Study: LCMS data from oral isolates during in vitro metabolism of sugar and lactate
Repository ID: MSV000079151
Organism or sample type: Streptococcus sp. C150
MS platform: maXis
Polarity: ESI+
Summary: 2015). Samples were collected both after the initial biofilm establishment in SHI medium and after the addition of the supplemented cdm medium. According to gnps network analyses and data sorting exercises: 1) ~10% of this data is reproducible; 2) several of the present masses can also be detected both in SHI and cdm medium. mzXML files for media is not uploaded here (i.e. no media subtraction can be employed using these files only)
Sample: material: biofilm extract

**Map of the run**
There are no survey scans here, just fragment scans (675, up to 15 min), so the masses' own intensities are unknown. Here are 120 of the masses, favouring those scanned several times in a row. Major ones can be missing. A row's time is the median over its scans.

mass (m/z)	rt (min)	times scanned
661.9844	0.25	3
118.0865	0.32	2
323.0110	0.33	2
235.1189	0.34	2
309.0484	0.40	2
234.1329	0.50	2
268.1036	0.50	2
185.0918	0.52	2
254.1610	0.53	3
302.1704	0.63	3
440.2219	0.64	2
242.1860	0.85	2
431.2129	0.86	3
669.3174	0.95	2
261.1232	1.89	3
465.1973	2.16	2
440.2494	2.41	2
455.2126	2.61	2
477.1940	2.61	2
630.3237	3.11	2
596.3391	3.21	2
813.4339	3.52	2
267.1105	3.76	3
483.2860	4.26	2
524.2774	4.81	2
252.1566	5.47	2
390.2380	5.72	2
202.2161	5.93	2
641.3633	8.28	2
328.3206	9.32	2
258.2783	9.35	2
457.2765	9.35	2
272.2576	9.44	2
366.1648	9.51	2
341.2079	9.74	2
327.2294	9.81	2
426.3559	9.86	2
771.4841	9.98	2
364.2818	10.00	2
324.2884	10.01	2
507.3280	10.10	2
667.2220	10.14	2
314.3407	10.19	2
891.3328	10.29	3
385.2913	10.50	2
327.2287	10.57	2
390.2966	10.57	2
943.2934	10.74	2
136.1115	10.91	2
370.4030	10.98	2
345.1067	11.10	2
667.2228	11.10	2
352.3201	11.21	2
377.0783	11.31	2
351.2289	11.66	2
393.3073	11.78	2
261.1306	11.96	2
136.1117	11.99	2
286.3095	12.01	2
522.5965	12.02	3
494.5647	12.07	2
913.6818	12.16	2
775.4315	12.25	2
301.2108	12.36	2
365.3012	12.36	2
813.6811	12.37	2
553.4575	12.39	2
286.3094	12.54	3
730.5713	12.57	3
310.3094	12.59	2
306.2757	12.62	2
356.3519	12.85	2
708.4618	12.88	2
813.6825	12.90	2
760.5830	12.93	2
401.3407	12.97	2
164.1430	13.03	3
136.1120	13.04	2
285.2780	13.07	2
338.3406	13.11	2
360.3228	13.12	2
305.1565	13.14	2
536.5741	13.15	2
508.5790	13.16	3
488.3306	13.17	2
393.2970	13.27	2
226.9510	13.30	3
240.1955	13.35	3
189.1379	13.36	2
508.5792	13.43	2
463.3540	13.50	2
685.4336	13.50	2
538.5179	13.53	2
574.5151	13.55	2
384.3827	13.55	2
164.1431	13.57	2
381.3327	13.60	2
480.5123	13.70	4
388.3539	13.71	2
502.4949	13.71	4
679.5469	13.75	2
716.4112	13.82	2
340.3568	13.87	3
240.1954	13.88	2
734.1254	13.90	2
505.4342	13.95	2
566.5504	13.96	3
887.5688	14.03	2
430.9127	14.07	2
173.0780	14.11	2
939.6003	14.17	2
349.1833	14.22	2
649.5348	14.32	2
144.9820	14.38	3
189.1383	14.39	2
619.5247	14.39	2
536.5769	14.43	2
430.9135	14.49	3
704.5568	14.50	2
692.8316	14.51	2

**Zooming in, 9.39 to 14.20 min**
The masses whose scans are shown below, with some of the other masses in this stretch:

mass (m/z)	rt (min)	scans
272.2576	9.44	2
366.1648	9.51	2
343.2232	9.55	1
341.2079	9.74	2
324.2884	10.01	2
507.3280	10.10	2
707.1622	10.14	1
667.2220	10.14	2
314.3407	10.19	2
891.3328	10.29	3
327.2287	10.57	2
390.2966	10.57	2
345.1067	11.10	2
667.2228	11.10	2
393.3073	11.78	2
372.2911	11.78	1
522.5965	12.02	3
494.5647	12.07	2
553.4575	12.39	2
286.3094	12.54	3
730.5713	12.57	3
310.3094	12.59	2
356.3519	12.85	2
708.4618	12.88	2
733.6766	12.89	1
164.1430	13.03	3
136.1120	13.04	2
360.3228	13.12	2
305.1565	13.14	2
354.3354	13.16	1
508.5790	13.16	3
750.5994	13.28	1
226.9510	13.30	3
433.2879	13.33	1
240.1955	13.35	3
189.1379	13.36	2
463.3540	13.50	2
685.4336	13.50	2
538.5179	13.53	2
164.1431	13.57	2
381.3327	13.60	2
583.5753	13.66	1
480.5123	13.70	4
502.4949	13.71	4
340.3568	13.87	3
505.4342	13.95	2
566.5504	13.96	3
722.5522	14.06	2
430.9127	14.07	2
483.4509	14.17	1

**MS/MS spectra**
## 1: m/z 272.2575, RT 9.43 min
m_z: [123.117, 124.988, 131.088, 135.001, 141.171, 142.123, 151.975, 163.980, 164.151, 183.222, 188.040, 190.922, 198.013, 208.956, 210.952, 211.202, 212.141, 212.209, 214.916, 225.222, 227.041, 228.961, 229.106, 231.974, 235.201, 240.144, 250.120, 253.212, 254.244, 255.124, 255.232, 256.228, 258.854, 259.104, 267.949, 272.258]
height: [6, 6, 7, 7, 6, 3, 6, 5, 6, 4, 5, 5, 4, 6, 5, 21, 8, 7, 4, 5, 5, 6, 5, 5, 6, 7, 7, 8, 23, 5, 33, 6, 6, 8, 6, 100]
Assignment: Best ion formula, uncertain: C16H34NO2+.

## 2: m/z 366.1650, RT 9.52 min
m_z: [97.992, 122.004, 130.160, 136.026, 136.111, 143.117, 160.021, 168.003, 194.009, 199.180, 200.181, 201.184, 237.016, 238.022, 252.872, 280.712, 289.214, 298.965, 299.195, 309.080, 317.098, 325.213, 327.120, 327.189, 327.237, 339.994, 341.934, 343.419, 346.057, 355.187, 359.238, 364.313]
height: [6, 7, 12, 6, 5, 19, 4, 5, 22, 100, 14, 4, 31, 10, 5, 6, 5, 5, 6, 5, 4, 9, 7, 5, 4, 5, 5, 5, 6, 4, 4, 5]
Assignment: Ion C18H28N3OS2+, likely [M+H]+ of C18H27N3OS2; structure open.
Peak formulas, by exact mass:
- m/z 122.004 C6H4NS+
- m/z 130.160 C8H20N+
- m/z 136.026 C4H10NS2+
- m/z 136.111 C9H14N+
- m/z 143.117 C7H15N2O+
- m/z 160.021 C9H6NS+
- m/z 194.009 C9H8NS2+
- m/z 199.180 C11H23N2O+
- m/z 237.016 C10H9N2OS2+

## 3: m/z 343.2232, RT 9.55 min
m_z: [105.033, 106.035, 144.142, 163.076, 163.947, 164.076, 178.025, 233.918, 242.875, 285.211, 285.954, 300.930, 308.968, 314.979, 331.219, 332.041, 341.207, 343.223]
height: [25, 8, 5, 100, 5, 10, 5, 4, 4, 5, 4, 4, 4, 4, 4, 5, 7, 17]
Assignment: Tentatively Grindelic acid, CC1=CCC2C(C)(C)CCCC2(C)C12CCC(C)(CC(=O)O)O2 (C20H32O3, [M+Na]+). This scan alone may not settle the call.
Peak formulas, by exact mass:
- m/z 105.033 C7H5O+
- m/z 163.076 C10H11O2+
- m/z 343.223 C20H32NaO3+ precursor
Structure candidates for C20H32O3 [M+Na]+, most likely first:
- Grindelic acid, CC1=CCC2C(C)(C)CCCC2(C)C12CCC(C)(CC(=O)O)O2 0.54
- not listed 0.46

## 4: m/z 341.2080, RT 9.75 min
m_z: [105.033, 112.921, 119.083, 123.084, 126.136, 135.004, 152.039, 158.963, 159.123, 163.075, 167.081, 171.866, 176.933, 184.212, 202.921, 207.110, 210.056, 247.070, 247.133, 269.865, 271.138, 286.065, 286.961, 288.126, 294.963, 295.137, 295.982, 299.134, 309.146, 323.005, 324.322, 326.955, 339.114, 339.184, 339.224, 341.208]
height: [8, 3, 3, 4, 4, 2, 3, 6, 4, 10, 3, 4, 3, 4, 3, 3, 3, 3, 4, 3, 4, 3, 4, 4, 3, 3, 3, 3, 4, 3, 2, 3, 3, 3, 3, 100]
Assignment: Best ion formula, uncertain: C20H30NaO3+. This ion alone may not settle the call.

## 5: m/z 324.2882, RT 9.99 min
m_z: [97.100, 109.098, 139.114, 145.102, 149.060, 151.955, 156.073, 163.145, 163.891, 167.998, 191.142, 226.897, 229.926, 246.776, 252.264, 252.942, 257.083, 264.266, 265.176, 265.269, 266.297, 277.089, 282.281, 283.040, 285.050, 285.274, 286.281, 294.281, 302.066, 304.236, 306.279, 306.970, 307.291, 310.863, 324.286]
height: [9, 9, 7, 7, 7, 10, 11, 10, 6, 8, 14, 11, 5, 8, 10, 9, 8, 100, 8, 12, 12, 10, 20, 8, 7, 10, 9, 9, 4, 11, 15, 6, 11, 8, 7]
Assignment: Best ion formula, uncertain: C20H38NO2+.
Peak formulas, by exact mass:
- m/z 97.100 C7H13+
- m/z 145.102 C11H13+
- m/z 264.266 C18H34N+ (C2H4O2 lost)
- m/z 282.281 C18H36NO+ (C2H2O lost)
- m/z 294.281 C19H36NO+ (CH2O lost)
- m/z 306.279 C20H36NO+ (H2O lost)
- m/z 324.286 C20H38NO2+ precursor

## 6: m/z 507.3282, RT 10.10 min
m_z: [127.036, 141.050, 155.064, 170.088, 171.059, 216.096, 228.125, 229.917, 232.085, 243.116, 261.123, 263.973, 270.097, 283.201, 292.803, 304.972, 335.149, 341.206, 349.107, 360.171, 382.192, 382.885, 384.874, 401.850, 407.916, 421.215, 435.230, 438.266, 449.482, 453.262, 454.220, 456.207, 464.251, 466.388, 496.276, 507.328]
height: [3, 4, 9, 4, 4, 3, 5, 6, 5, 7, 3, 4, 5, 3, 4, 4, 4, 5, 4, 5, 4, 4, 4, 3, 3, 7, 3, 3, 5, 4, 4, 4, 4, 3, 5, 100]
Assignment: Best ion formula, uncertain: C29H47O7+. This scan alone may not settle the call.

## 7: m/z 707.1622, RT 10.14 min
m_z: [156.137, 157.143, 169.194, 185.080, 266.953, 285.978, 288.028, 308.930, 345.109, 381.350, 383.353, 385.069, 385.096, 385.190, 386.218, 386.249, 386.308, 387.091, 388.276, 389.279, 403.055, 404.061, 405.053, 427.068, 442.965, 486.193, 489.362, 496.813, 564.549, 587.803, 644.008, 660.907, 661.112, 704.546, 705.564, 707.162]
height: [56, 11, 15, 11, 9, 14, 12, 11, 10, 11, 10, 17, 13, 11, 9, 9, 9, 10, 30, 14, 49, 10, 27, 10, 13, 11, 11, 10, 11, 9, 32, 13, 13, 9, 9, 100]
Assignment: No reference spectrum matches. No confident formula. Losses from the precursor: C2H6O to 661.112. Fragments with one fitting formula: 169.194 C12H25+.

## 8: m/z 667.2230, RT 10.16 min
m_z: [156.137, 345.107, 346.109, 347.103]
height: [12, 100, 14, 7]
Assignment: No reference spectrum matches. Formula candidates: C26H39N2O18+ 0.10.

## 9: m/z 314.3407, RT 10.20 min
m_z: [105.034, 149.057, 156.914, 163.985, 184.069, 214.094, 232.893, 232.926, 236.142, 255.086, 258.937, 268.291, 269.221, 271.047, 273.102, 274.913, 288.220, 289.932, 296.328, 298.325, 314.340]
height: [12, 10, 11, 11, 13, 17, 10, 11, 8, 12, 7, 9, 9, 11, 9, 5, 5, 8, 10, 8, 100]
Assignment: Best ion formula, uncertain: C20H44NO+. This scan alone may not settle the call.

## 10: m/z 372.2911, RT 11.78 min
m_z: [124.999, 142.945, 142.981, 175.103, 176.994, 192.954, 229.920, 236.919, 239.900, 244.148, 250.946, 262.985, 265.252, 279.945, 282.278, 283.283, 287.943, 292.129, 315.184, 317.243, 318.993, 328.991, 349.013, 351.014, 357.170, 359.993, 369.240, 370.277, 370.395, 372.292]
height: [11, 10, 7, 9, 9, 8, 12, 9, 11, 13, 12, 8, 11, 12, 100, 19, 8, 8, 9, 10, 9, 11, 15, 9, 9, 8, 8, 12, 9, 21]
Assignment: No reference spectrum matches. Formula candidates: C24H38NO2+ 0.10.

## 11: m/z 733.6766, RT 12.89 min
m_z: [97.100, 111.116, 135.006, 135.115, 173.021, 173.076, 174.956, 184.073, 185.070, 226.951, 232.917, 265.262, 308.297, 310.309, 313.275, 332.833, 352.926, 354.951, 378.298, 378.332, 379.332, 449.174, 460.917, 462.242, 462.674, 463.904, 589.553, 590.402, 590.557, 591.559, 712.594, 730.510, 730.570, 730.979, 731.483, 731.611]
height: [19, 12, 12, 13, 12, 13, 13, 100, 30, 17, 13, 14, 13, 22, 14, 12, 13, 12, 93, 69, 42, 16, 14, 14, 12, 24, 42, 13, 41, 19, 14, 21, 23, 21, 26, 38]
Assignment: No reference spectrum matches. No confident formula. Fragments with one fitting formula: 111.116 C8H15+, 97.100 C7H13+.

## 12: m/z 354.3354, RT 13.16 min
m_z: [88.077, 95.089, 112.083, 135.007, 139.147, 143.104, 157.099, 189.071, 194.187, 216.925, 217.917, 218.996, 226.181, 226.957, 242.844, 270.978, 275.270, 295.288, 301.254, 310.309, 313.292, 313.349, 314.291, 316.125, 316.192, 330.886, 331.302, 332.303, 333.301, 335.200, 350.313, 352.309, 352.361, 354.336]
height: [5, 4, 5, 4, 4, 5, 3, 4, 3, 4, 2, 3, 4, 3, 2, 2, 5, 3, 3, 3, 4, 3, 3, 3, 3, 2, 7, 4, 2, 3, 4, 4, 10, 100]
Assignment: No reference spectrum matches. No confident formula. Fragments with one fitting formula: 139.147 C10H19+, 88.077 C4H10NO+.

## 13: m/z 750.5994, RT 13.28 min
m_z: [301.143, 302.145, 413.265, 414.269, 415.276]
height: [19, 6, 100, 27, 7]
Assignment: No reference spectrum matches. Formula candidates: C41H85NO8P+ 0.26.

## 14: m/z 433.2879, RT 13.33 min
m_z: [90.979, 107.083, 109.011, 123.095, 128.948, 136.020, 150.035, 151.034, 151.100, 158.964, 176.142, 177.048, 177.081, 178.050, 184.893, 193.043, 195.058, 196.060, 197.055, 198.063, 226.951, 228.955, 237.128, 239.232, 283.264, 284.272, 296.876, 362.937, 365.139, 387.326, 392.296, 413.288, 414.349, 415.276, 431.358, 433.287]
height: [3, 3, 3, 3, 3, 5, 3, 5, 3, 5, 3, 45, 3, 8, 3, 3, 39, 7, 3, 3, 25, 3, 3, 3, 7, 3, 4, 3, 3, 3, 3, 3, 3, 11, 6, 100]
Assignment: Ion C25H41N2O2S+, likely [M+H]+ of C25H40N2O2S; structure open. Class: Benzothiazoles.
Peak formulas, by exact mass:
- m/z 107.083 C3H11N2O2+
- m/z 109.011 C6H5S+
- m/z 136.020 C7H6NS+
- m/z 176.142 C12H18N+
- m/z 177.048 C9H9N2S+
- m/z 193.043 C9H9N2OS+
- m/z 195.058 C9H11N2OS+
- m/z 283.264 C18H35O2+
- m/z 415.276 C25H39N2OS+ (H2O lost)
- m/z 433.287 C25H41N2O2S+ precursor
Structure candidates for C25H40N2O2S [M+H]+, most likely first:
- CCCCCCCCCCCCCCCC(=O)OCCNc1nc2ccccc2s1 (in silico) 0.12
- not listed 0.88

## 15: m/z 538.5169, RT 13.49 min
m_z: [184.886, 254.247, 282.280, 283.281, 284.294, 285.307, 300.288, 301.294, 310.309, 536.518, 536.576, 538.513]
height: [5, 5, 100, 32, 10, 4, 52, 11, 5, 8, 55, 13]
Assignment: Ion C34H68NO3+, likely [M+H]+ of C34H67NO3; structure open. Class: Fatty Acyls.
Peak formulas, by exact mass:
- m/z 254.247 C16H32NO+
- m/z 282.280 C18H36NO+
- m/z 284.294 C18H38NO+
- m/z 300.288 C18H38NO2+
- m/z 310.309 C20H40NO+
- m/z 538.513 C34H68NO3+ precursor
Structure candidates for C34H67NO3 [M+H]+, most likely first:
- 2-(hexadecanoylamino)ethyl hexadecanoate, CCCCCCCCCCCCCCCC(=O)NCCOC(=O)CCCCCCCCCCCCCCC 0.15
- not listed 0.85

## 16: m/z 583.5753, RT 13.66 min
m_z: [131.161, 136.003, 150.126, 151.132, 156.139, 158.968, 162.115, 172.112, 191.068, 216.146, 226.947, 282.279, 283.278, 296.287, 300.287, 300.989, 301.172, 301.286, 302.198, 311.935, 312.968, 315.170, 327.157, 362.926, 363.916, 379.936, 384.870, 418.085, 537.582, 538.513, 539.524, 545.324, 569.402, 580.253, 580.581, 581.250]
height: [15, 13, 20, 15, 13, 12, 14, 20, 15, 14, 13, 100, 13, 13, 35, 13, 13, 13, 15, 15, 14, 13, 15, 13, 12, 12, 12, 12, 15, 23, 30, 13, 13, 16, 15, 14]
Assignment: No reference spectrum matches. Formula candidates: C36H75N2O3+ 0.14. Losses from the precursor: C2H7N to 538.513. Fragments with one fitting formula: 156.139 C9H18NO+.

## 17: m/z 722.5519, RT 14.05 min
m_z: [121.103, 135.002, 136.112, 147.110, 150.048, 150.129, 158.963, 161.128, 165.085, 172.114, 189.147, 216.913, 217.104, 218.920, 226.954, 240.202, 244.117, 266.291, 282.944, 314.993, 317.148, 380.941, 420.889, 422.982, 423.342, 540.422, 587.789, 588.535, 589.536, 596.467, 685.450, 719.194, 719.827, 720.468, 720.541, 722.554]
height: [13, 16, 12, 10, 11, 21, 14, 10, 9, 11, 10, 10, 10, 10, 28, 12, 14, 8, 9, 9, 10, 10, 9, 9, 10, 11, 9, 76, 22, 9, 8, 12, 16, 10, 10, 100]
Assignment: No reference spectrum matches. No confident formula. Fragments with one fitting formula: 150.129 C10H16N+, 121.103 C9H13+.

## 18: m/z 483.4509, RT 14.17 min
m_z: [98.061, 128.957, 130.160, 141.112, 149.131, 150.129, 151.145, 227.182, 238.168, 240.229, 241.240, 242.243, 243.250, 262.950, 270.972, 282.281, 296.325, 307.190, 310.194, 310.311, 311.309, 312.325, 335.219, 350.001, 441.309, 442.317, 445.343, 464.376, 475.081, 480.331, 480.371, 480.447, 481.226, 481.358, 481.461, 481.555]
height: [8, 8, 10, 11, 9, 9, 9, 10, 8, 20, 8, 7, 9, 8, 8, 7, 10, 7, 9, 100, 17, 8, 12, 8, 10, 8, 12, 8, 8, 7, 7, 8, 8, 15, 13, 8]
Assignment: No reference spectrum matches. No confident formula. Fragments with one fitting formula: 150.129 C10H16N+, 130.160 C8H20N+, 98.061 C5H8NO+.

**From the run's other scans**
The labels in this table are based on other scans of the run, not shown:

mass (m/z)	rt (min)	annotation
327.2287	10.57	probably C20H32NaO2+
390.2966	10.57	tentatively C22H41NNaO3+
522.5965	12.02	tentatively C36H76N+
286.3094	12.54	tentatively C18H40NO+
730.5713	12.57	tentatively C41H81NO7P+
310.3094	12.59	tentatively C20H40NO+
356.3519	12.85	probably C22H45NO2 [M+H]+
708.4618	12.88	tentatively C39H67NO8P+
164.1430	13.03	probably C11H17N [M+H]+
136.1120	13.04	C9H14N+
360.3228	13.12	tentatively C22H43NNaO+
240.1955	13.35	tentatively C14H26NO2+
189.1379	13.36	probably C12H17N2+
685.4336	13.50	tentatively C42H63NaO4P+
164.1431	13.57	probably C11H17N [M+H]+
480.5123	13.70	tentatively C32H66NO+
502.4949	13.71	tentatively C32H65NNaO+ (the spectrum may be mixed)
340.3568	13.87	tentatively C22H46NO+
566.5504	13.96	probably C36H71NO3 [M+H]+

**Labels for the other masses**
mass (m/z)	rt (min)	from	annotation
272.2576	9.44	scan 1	tentatively C16H34NO2+
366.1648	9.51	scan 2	probably C18H27N3OS2 [M+H]+
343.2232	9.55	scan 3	tentatively Grindelic acid, C20H32O3 [M+Na]+
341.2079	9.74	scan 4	tentatively C20H30NaO3+
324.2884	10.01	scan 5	tentatively C20H38NO2+
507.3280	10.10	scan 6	tentatively C29H47O7+
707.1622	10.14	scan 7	no label
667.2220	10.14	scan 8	no label
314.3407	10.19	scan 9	tentatively C20H44NO+
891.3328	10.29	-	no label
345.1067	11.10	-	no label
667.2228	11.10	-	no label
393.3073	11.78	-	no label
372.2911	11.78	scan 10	no label
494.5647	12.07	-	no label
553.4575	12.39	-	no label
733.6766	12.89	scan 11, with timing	probably [2M+Na]+ of the molecule that gives 356.3519 (C22H45NO2)
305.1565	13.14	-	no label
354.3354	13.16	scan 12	no label
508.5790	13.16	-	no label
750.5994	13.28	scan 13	no label
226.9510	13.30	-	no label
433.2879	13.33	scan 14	probably C25H40N2O2S [M+H]+
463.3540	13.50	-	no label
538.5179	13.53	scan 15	probably C34H67NO3 [M+H]+
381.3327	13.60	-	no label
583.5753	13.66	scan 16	no label
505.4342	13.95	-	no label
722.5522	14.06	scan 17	no label
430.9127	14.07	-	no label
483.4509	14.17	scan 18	no label

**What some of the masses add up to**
- At 12.85 min, 2 masses probably come from one molecule, C22H45NO2: 356.3519 [M+H]+ and 733.6766 [2M+Na]+.